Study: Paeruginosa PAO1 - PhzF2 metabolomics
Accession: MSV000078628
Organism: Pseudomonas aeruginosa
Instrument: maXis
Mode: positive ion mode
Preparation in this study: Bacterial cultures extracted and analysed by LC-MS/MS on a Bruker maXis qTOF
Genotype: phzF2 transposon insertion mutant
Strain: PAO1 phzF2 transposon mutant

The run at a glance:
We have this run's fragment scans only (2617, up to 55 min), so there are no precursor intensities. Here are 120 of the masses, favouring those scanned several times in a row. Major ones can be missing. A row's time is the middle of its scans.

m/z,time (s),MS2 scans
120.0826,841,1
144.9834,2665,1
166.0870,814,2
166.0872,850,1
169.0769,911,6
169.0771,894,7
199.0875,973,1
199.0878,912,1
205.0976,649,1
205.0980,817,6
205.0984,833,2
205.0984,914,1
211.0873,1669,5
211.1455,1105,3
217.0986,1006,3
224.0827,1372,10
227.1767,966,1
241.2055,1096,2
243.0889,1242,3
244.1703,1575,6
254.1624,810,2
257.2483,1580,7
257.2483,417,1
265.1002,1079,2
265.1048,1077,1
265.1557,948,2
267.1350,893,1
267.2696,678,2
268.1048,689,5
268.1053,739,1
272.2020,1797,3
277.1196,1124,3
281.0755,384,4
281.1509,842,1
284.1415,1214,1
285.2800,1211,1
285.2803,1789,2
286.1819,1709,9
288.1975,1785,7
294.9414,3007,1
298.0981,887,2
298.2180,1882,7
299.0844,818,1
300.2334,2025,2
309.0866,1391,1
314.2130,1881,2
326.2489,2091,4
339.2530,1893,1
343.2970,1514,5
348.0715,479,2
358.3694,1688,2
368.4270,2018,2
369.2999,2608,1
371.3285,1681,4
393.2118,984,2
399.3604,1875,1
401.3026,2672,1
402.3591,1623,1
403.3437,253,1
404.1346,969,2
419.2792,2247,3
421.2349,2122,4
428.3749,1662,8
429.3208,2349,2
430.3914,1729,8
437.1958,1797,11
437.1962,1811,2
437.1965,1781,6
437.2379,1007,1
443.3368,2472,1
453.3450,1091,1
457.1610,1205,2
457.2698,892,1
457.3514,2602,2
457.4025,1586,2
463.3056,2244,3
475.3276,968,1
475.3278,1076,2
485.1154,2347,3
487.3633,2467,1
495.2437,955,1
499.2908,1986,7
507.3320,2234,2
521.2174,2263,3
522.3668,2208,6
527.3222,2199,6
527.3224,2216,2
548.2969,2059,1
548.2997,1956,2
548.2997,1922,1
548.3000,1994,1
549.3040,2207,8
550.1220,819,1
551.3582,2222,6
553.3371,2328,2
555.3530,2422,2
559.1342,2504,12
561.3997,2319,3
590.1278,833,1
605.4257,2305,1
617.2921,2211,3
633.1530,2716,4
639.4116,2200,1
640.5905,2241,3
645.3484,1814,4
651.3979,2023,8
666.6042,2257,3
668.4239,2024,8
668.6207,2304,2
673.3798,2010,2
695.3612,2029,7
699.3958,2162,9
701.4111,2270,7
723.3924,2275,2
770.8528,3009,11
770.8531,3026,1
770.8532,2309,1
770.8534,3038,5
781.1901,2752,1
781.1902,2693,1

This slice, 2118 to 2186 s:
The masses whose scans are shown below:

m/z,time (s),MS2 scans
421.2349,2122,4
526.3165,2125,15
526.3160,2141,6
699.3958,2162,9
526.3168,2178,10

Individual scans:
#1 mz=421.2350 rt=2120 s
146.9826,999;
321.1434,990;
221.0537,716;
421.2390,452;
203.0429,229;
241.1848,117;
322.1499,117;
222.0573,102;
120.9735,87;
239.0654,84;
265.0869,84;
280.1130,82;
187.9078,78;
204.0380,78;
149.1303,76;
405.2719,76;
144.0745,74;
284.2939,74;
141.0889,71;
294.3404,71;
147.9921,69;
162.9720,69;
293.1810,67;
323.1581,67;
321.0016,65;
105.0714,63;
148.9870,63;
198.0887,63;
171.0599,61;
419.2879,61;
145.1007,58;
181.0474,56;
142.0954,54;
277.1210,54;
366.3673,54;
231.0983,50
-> Likely formula C18H39O7P ([M+Na]+, ion C18H39NaO7P+). Likely class: Organic phosphoric acids and derivatives.
Possible structures for C18H39O7P [M+Na]+ (probability): Tri(butoxyethyl)phosphate, CCCCOCCOP(=O)(OCCOCCCC)OCCOCCCC: 16% | none of these: 84%
Peak formulas, by exact mass: 323.1581 = C12H29NaO6P+ (C6H10O lost) | 321.1434 = C12H27NaO6P+ | 239.0654 = C6H17NaO6P+ | 203.0429 = C6H13NaO4P+ | 146.9826 = C2H5NaO4P+ | 145.1007 = C11H13+ | 141.0889 = C6H14NaO2+ | 105.0714 = C8H9+

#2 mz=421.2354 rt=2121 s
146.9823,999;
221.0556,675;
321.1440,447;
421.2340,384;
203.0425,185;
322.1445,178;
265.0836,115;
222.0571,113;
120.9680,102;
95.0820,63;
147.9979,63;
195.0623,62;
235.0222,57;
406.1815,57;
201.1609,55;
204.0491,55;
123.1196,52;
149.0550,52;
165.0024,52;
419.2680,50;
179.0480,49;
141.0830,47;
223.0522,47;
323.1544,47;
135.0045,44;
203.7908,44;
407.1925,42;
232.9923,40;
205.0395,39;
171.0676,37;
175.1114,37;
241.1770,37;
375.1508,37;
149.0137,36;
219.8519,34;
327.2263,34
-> Likely formula C18H39O7P ([M+Na]+, ion C18H39NaO7P+). Likely class: Organic phosphoric acids and derivatives.
Possible structures for C18H39O7P [M+Na]+ (probability): Tri(butoxyethyl)phosphate, CCCCOCCOP(=O)(OCCOCCCC)OCCOCCCC: 16% | none of these: 84%
Peak formulas, by exact mass: 421.2340 = C18H39NaO7P+ (precursor) | 321.1440 = C12H27NaO6P+ | 265.0836 = C8H19NaO6P+ | 203.0425 = C6H13NaO4P+ | 146.9823 = C2H5NaO4P+ | 120.9680 = C2H2O4P+

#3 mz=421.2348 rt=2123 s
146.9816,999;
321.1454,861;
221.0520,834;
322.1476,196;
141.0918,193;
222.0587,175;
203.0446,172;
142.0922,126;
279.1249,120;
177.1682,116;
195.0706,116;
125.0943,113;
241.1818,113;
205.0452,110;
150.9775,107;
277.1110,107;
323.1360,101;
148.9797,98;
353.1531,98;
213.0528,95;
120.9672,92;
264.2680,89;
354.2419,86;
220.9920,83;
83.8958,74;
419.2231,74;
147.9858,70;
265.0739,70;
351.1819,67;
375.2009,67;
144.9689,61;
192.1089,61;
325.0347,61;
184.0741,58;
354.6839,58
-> Tentative: Tri(butoxyethyl)phosphate (C18H39O7P, [M+Na]+), CCCCOCCOP(=O)(OCCOCCCC)OCCOCCCC, or a close isomer. Belongs to Organic acids and derivatives > Organic phosphoric acids and derivatives.
Peak formulas, by exact mass: 321.1454 = C12H27NaO6P+ | 203.0446 = C6H13NaO4P+ | 146.9816 = C2H5NaO4P+ | 141.0918 = C8H13O2+ | 120.9672 = C2H2O4P+

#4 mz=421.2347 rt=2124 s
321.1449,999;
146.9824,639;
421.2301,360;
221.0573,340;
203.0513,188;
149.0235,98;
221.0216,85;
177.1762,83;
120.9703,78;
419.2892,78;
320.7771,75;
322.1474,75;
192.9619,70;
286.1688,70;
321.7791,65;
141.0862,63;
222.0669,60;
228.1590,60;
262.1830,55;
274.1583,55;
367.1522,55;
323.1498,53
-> Likely formula C18H39O7P ([M+Na]+, ion C18H39NaO7P+). Likely class: Organic phosphoric acids and derivatives.
Possible structures for C18H39O7P [M+Na]+ (probability): Tri(butoxyethyl)phosphate, CCCCOCCOP(=O)(OCCOCCCC)OCCOCCCC: 16% | none of these: 84%
Peak formulas, by exact mass: 421.2301 = C18H39NaO7P+ (precursor) | 321.1449 = C12H27NaO6P+ | 146.9824 = C2H5NaO4P+

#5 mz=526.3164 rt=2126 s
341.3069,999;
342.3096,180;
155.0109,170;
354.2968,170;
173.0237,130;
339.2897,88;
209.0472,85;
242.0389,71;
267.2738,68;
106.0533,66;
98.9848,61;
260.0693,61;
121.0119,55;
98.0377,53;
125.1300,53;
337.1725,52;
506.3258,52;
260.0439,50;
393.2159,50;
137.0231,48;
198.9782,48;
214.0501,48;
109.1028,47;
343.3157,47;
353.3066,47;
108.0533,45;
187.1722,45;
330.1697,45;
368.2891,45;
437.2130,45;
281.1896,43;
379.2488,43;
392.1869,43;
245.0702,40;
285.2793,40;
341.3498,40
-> Composition C24H49NO9P+; not identified further. Likely class: Glycerophospholipids.
Peak formulas, by exact mass: 379.2488 = C22H35O5+ | 368.2891 = C18H43NO4P+ | 353.3066 = C22H41O3+ | 341.3069 = C21H41O3+ | 339.2897 = C21H39O3+ | 330.1697 = C12H29NO7P+ | 214.0501 = C12H8NO3+ | 198.9782 = C7H4O5P+ | 155.0109 = C3H8O5P+ | 137.0231 = C7H5O3+ | 121.0119 = C3H5O5+ | 109.1028 = C8H13+ | 98.9848 = H4O4P+

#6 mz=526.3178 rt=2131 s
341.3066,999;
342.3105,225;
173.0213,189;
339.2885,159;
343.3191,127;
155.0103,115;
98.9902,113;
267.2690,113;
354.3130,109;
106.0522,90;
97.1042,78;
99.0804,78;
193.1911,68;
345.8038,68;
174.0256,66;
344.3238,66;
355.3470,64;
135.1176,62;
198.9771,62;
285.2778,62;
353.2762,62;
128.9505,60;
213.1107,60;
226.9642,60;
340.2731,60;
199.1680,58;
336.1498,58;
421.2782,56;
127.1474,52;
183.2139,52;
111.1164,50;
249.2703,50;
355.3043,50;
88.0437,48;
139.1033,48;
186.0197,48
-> Composition C24H49NO9P+; not identified further. Likely class: Glycerophospholipids.
Peak formulas, by exact mass: 343.3191 = C21H43O3+ | 341.3066 = C21H41O3+ | 339.2885 = C21H39O3+ | 285.2778 = C18H37O2+ | 267.2690 = C18H35O+ | 213.1107 = C11H17O4+ | 199.1680 = C12H23O2+ | 173.0213 = C3H10O6P+ | 155.0103 = C3H8O5P+ | 135.1176 = C10H15+ | 127.1474 = C9H19+ | 111.1164 = C8H15+ | 99.0804 = C6H11O+

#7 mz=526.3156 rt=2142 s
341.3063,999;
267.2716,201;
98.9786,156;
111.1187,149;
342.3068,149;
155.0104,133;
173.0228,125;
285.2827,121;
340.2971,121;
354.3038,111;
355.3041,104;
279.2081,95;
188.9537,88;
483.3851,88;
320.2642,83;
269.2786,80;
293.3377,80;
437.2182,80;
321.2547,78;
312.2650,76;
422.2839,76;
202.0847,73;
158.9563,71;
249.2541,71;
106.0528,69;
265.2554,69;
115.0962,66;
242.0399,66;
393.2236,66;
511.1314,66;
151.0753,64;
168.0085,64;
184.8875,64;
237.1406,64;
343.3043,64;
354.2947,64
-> Composition C24H49NO9P+; not identified further. Likely class: Glycerophospholipids.
Peak formulas, by exact mass: 393.2236 = C22H33O6+ | 341.3063 = C21H41O3+ | 321.2547 = C17H38O3P+ | 279.2081 = C14H32O3P+ | 265.2554 = C18H33O+ | 155.0104 = C3H8O5P+ | 151.0753 = C9H11O2+

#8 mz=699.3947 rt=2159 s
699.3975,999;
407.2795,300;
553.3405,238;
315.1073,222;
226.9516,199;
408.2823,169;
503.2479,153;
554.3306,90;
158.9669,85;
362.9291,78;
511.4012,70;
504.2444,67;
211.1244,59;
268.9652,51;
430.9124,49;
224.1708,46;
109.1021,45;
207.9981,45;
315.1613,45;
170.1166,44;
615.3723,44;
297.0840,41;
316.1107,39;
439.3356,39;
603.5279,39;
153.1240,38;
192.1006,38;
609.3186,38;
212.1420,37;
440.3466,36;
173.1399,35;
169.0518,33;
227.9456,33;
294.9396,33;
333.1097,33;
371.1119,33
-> Likely formula C34H60O13 ([M+Na]+, ion C34H60NaO13+). Likely class: Fatty Acyls.
Possible structures for C34H60O13 [M+Na]+ (probability): CCCCCCCC=CC(CC(=O)O)OC(=O)CC(CCCCCCC)OC1OC(C)C(O)C(O)C1OC1OC(C)C(O)C(O)C1O (in silico): 19% | none of these: 81%
Peak formulas, by exact mass: 699.3975 = C34H60NaO13+ (precursor) | 315.1613 = C19H23O4+ | 297.0840 = C10H17O10+ | 153.1240 = C8H18NaO+ | 109.1021 = C8H13+

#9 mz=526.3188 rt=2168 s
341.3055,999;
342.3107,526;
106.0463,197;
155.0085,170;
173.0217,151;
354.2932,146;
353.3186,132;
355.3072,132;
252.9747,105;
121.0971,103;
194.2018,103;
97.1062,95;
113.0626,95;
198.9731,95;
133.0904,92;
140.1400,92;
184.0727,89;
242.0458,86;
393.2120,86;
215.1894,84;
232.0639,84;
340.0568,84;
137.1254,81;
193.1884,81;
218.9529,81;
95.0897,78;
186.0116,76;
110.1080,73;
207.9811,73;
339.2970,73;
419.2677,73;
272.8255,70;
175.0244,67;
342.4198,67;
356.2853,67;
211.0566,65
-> Likely the lipid LPS 18:0 (C24H48NO9P, [M+H]+).
Peak formulas, by exact mass: 341.3055 = C21H41O3+ | 184.0727 = C5H15NO4P+ | 175.0244 = C6H7O6+ | 173.0217 = C3H10O6P+

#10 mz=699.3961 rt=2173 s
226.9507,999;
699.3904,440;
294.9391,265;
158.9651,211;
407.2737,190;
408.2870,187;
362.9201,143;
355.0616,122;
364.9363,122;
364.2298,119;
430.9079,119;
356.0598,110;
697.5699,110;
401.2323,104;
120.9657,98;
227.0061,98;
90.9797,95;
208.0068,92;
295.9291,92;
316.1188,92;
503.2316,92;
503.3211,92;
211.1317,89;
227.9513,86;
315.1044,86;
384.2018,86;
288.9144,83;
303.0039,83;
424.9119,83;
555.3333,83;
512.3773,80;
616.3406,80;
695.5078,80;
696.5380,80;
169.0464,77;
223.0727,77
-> Composition C34H60NaO13+; not identified further. This scan alone may not settle the call. Some main peaks are unassigned, so the spectrum may be mixed.

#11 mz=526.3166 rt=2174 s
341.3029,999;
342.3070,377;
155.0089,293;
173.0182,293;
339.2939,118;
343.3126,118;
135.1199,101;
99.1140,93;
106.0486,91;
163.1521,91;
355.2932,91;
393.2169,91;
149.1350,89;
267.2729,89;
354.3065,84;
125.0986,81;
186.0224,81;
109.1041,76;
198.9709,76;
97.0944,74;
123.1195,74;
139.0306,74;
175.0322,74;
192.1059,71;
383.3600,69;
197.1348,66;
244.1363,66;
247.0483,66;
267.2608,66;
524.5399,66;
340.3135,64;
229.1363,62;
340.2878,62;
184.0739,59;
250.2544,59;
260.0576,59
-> Composition C24H49NO9P+; not identified further. Likely class: Glycerophospholipids.
Peak formulas, by exact mass: 393.2169 = C22H34O4P+ | 341.3029 = C21H41O3+ | 340.2878 = C20H38NO3+ | 250.2544 = C17H32N+ | 184.0739 = C5H15NO4P+ | 106.0486 = C3H8NO3+

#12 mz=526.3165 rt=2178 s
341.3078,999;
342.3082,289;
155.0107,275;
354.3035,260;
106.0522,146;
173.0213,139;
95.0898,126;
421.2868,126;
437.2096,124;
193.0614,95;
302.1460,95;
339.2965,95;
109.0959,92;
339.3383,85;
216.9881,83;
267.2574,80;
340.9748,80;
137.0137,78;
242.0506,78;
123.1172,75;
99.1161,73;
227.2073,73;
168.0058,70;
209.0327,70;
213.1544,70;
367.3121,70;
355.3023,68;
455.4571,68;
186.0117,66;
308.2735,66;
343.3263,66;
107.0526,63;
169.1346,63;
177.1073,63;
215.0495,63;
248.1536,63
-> Likely the lipid LPS 18:0 (C24H48NO9P, [M+H]+).
Peak formulas, by exact mass: 354.3035 = C21H40NO3+ | 341.3078 = C21H41O3+ | 216.9881 = C7H6O6P+ | 193.0614 = C7H14O4P+ | 173.0213 = C3H10O6P+ | 168.0058 = C3H7NO5P+ | 155.0107 = C3H8O5P+ | 123.1172 = C9H15+ | 99.1161 = C7H15+

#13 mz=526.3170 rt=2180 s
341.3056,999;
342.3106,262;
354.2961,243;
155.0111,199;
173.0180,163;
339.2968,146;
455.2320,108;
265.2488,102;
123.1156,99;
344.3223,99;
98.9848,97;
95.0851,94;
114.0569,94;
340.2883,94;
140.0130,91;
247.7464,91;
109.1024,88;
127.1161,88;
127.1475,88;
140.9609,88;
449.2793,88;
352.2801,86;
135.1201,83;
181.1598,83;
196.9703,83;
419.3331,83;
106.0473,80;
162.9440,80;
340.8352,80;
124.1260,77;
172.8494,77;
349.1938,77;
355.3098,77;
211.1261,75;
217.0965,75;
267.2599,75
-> Likely the lipid LPS 18:0 (C24H48NO9P, [M+H]+).
Peak formulas, by exact mass: 419.3331 = C23H47O6+ | 341.3056 = C21H41O3+ | 181.1598 = C12H21O+ | 162.9440 = C3O6P+ | 155.0111 = C3H8O5P+ | 127.1475 = C9H19+ | 123.1156 = C9H15+ | 109.1024 = C8H13+ | 98.9848 = H4O4P+ | 95.0851 = C7H11+

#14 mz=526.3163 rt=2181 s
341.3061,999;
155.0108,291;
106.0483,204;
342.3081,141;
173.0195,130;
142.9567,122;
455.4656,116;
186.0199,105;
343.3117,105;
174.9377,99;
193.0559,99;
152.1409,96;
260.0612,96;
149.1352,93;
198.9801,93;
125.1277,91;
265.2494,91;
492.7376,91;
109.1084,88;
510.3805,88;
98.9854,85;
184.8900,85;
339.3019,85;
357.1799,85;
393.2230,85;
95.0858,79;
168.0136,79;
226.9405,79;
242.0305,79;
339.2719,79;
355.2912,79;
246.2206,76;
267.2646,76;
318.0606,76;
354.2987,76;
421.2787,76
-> A weak lead: LPS 18:0, C24H48NO9P, [M+H]+.
Peak formulas, by exact mass: 393.2230 = C22H34O4P+ | 354.2987 = C21H40NO3+ | 341.3061 = C21H41O3+ | 246.2206 = C17H28N+ | 198.9801 = C7H4O5P+ | 173.0195 = C3H10O6P+ | 155.0108 = C3H8O5P+ | 98.9854 = H4O4P+ | 95.0858 = C7H11+

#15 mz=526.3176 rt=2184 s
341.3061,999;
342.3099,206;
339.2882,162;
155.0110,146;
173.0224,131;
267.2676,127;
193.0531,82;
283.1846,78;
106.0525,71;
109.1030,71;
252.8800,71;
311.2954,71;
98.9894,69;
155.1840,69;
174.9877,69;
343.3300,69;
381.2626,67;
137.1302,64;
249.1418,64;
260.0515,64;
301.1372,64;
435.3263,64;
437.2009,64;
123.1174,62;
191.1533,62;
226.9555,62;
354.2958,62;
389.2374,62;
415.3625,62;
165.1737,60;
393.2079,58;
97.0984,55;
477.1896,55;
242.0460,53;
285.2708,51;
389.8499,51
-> Composition C24H49NO9P+; not identified further. Likely class: Glycerophospholipids.
Peak formulas, by exact mass: 435.3263 = C23H48O5P+ (CHNO4 lost) | 381.2626 = C22H37O5+ | 341.3061 = C21H41O3+ | 339.2882 = C21H39O3+ | 311.2954 = C20H39O2+ | 267.2676 = C18H35O+ | 155.0110 = C3H8O5P+ | 123.1174 = C9H15+

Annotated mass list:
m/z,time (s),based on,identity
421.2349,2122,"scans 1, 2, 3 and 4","tentatively Tri(butoxyethyl)phosphate or an isomer, C18H39O7P [M+Na]+, usually a lab contaminant"
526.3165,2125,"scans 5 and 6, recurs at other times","C24H49NO9P+ (perhaps background, or a peak's tail)"
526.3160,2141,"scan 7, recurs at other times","C24H49NO9P+ (perhaps background, or a peak's tail)"
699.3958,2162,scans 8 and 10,probably C34H60O13 [M+Na]+
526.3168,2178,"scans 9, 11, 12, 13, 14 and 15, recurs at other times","likely LPS 18:0, C24H48NO9P [M+H]+ (perhaps background, or a peak's tail)"